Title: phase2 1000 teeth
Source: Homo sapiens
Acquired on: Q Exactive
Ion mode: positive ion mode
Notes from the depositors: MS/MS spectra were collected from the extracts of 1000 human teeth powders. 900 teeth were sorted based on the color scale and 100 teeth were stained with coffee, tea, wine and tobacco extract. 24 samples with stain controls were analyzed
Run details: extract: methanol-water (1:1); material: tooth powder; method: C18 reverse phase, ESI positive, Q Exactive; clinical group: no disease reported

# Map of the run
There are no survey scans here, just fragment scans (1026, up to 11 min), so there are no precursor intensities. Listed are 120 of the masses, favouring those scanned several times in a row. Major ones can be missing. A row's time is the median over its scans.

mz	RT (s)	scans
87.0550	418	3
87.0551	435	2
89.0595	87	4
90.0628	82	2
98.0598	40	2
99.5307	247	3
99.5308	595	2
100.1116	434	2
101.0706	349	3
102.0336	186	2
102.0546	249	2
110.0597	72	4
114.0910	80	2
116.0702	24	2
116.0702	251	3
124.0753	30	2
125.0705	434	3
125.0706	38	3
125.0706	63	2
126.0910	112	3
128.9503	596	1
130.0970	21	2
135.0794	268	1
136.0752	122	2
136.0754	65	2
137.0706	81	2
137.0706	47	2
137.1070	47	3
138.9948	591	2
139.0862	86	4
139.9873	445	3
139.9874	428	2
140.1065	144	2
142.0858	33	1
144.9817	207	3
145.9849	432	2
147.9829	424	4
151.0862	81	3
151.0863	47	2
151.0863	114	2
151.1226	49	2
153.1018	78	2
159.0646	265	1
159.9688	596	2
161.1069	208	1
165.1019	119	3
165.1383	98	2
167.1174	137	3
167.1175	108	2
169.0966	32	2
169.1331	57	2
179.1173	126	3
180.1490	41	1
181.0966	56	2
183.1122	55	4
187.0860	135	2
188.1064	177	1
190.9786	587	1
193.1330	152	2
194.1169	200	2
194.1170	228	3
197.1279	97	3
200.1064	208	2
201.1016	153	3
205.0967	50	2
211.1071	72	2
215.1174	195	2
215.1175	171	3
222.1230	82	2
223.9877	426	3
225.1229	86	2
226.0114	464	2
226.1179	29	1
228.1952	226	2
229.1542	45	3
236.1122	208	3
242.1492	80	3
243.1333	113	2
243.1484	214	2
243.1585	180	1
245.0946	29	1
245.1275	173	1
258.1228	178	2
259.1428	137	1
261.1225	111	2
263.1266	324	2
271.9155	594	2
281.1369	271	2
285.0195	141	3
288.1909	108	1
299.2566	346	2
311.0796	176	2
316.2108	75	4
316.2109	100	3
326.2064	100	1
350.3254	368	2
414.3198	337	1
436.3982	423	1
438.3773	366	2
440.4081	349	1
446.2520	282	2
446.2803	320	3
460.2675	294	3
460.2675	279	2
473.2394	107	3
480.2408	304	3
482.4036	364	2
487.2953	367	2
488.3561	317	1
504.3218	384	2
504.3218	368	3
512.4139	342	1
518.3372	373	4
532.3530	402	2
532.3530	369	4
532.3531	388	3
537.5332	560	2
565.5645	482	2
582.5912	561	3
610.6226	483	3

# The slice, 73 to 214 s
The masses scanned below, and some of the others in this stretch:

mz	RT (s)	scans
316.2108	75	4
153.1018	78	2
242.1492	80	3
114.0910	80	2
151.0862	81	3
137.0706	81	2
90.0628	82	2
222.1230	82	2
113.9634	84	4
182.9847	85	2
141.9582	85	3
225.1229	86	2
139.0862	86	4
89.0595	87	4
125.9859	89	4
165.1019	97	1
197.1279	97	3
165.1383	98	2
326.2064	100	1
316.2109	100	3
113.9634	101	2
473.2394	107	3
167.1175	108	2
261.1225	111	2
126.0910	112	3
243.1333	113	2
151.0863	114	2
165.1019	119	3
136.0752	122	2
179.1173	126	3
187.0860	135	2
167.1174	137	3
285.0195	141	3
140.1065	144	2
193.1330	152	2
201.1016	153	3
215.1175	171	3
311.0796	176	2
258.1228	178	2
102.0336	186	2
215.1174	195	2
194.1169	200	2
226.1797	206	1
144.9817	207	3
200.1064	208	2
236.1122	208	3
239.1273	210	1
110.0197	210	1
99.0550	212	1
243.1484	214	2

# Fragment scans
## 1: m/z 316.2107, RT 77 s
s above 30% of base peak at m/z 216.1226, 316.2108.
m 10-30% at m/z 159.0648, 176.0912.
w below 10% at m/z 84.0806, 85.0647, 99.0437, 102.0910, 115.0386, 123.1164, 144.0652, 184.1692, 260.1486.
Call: [M+H]+ of C16H29NO5; best candidate, uncertain: COC(=O)CCC(=O)OCCN1C(C)(C)CC(O)CC1(C)C.
Structure candidates for C16H29NO5 [M+H]+, most likely first: COC(=O)CCC(=O)OCCN1C(C)(C)CC(O)CC1(C)C (0.66) | C=C(CC(=O)OC)OOCCN1C(C)(C)CC(O)CC1(C)C (0.06) | COC(=O)CCC(=O)OCCN1C(C)(C)CCC(O)C1(C)C (0.03) | not listed (0.25)
Fragment ions: m/z 85.0647 C5H9O+ | m/z 99.0437 C5H7O2+ | m/z 102.0910 C5H12NO+ | m/z 115.0386 C5H7O3+ | m/z 123.1164 C9H15+ | m/z 159.0648 C7H11O4+ | m/z 176.0912 C7H14NO4+ | m/z 216.1226 C10H18NO4+ | m/z 316.2108 C16H30NO5+ precursor

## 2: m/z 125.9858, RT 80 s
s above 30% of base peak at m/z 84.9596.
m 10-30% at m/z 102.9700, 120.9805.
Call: Probably not a sample metabolite as such: calcium adduct ion, CaC3H4NO2+.

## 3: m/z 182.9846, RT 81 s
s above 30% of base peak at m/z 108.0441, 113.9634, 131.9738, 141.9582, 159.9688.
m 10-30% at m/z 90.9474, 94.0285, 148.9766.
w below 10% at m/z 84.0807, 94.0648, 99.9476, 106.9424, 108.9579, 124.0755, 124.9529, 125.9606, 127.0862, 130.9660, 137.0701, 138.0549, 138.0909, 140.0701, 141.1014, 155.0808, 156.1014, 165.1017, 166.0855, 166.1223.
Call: Probably not a sample metabolite as such: iron adduct ion, FeC5H7N2O2+.

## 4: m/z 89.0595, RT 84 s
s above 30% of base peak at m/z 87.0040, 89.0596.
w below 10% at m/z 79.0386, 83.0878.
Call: Best ion formula, uncertain: C4H9O2+. A better scan would help confirm this.

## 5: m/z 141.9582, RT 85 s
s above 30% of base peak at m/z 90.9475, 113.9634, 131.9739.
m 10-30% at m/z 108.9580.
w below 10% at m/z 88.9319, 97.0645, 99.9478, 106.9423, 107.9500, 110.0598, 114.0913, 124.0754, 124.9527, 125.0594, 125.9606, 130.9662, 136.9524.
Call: Probably not a sample metabolite as such: iron adduct ion, FeC3H4NO2+.

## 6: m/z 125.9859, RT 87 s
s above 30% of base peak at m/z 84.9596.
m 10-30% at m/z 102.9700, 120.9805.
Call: Probably not a sample metabolite as such: calcium adduct ion, CaC3H4NO2+.

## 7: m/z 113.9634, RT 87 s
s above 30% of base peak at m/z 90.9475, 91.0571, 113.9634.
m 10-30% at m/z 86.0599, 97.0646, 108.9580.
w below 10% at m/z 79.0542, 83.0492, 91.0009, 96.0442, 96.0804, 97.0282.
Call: No annotation.

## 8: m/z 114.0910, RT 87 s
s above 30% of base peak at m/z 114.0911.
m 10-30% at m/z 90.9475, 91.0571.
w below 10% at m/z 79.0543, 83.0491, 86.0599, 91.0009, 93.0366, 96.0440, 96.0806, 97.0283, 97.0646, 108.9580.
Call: The ion is C6H12NO+.

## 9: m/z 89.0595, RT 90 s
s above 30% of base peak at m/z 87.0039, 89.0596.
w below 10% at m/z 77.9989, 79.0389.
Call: Best ion formula, uncertain: C4H9O2+. A better scan would help confirm this.

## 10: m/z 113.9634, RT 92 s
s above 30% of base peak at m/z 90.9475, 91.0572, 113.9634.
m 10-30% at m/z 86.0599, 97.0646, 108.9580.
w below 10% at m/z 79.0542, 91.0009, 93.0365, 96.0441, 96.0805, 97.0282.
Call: Unknown.

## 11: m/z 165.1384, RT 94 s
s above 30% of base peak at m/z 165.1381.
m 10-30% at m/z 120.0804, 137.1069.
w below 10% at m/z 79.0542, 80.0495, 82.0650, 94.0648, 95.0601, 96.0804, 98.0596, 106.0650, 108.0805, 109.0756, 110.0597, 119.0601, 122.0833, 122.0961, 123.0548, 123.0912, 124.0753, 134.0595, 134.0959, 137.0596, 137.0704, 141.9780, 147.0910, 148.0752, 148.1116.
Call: Likely formula C10H16N2 ([M+H]+, ion C10H17N2+).
Fragment ions: m/z 79.0542 C6H7+ loss of C4H10N2 | m/z 80.0495 C5H6N+ loss of C5H11N | m/z 82.0650 C5H8N+ loss of C5H9N | m/z 94.0648 C6H8N+ loss of C4H9N | m/z 95.0601 C5H7N2+ loss of C5H10 | m/z 96.0804 C6H10N+ loss of C4H7N | m/z 106.0650 C7H8N+ loss of C3H9N | m/z 108.0805 C7H10N+ loss of C3H7N | m/z 109.0756 C6H9N2+ loss of C4H8 | m/z 120.0804 C8H10N+ loss of C2H7N | m/z 122.0961 C8H12N+ loss of C2H5N | m/z 123.0912 C7H11N2+ loss of C3H6 | m/z 134.0959 C9H12N+ loss of CH5N | m/z 137.1069 C8H13N2+ loss of C2H4 | m/z 148.1116 C10H14N+ loss of NH3 | m/z 165.1381 C10H17N2+ precursor

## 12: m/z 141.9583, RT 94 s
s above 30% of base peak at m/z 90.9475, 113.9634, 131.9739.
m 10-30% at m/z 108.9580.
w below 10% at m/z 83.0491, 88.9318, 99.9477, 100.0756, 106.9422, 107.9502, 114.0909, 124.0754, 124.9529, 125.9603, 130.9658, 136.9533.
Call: Probably not a sample metabolite as such: iron adduct ion, FeC3H4NO2+.

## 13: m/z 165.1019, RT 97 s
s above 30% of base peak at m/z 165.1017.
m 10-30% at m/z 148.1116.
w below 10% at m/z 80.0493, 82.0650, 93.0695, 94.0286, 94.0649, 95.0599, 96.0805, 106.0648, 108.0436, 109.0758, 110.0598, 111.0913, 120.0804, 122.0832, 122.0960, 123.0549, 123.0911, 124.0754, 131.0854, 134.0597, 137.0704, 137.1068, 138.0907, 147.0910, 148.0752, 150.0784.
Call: The ion is C9H13N2O+.
Fragment ions: m/z 80.0493 C5H6N+ loss of C4H7NO | m/z 82.0650 C5H8N+ loss of C4H5NO | m/z 94.0649 C6H8N+ loss of C3H5NO | m/z 95.0599 C5H7N2+ loss of C4H6O | m/z 96.0805 C6H10N+ loss of C3H3NO | m/z 106.0648 C7H8N+ loss of C2H5NO | m/z 109.0758 C6H9N2+ loss of C3H4O | m/z 110.0598 C6H8NO+ loss of C3H5N | m/z 120.0804 C8H10N+ loss of CH3NO | m/z 122.0960 C8H12N+ loss of HNCO | m/z 123.0549 C6H7N2O+ loss of C3H6 | m/z 123.0911 C7H11N2+ loss of C2H2O | m/z 124.0754 C7H10NO+ loss of C2H3N | m/z 134.0597 C8H8NO+ loss of CH5N | m/z 137.0704 C7H9N2O+ loss of C2H4 | m/z 137.1068 C8H13N2+ loss of CO | m/z 138.0907 C8H12NO+ loss of HCN | m/z 147.0910 C9H11N2+ loss of H2O | m/z 148.0752 C9H10NO+ loss of NH3 | m/z 150.0784 C8H10N2O+• | m/z 165.1017 C9H13N2O+ precursor

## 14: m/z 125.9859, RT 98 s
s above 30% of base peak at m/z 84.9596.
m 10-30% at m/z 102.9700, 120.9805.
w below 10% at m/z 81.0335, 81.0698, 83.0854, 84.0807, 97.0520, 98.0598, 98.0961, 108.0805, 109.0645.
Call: Probably not a sample metabolite as such: calcium adduct ion, CaC3H4NO2+.

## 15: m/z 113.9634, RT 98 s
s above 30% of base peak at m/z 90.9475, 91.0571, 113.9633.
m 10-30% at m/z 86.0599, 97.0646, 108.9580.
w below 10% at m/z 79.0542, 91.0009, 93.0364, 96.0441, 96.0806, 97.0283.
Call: Unassigned.

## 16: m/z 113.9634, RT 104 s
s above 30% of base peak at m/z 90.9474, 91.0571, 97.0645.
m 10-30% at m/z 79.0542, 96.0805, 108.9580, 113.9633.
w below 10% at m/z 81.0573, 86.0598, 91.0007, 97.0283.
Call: No annotation.

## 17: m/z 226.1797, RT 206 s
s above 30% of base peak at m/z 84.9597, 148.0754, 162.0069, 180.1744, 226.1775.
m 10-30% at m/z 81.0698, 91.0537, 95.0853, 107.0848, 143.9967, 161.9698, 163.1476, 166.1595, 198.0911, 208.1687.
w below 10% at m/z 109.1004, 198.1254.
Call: The ion is C13H24NO2+.

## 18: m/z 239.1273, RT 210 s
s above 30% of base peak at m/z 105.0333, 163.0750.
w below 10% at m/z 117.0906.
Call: Candidate ion formulas, none certain: C13H19O4+ 0.68. The first would be C13H18O4 as [M+H]+. Under C13H19O4+: fragment formulas: 163.0750 C10H11O2+, 117.0906 C6H13O2+, 105.0333 C7H5O+.

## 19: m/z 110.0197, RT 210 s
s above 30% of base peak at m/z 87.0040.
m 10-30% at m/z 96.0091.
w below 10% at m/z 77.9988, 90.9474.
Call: Reads as inorganic or metal-containing ion.

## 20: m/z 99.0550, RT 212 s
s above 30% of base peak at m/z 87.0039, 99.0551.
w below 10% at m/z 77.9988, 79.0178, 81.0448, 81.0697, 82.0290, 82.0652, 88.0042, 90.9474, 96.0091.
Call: Best ion formula, uncertain: C4H7N2O+.

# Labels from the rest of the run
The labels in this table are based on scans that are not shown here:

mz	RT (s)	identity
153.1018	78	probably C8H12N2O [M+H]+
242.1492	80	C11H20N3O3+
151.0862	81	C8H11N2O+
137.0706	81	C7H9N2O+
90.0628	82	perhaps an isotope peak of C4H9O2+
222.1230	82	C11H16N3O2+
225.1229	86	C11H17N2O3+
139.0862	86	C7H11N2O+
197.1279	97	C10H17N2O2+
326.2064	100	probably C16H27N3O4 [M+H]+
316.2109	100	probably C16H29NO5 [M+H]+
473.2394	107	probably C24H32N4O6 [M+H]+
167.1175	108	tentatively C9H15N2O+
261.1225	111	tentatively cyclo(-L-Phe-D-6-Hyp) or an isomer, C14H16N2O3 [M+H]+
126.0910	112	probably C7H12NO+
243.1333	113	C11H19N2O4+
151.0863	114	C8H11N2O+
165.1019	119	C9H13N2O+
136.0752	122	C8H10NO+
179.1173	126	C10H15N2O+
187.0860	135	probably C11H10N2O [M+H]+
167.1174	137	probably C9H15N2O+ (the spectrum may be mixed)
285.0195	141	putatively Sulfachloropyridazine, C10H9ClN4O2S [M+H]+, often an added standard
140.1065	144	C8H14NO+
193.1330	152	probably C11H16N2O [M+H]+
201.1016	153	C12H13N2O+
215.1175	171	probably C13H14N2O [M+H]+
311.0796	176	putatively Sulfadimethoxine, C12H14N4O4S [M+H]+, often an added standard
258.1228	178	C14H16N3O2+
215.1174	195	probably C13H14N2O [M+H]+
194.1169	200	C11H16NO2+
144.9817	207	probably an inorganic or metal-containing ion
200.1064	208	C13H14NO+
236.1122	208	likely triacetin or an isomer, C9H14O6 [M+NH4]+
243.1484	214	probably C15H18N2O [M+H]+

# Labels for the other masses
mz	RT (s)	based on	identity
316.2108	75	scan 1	tentatively COC(=O)CCC(=O)OCCN1C(C)(C)CC(O)CC1(C)C, C16H29NO5 [M+H]+, usually a lab contaminant
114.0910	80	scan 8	probably C6H12NO+
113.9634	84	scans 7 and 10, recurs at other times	not assigned (perhaps background, or a peak's tail)
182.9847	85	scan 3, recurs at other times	probably an iron adduct ion (perhaps background, or a peak's tail)
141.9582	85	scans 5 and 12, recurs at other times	probably an iron adduct ion (perhaps background, or a peak's tail)
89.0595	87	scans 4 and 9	tentatively C4H9O2+
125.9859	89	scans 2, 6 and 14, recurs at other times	probably a calcium adduct ion (perhaps background, or a peak's tail)
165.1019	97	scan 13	C9H13N2O+
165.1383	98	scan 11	probably C10H16N2 [M+H]+
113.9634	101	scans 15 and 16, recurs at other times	not assigned (perhaps background, or a peak's tail)
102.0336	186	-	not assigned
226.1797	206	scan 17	probably C13H24NO2+
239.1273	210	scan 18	not assigned
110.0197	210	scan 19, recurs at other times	probably an inorganic or metal-containing ion (perhaps background, or a peak's tail)
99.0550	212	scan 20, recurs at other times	tentatively C4H7N2O+ (perhaps background, or a peak's tail)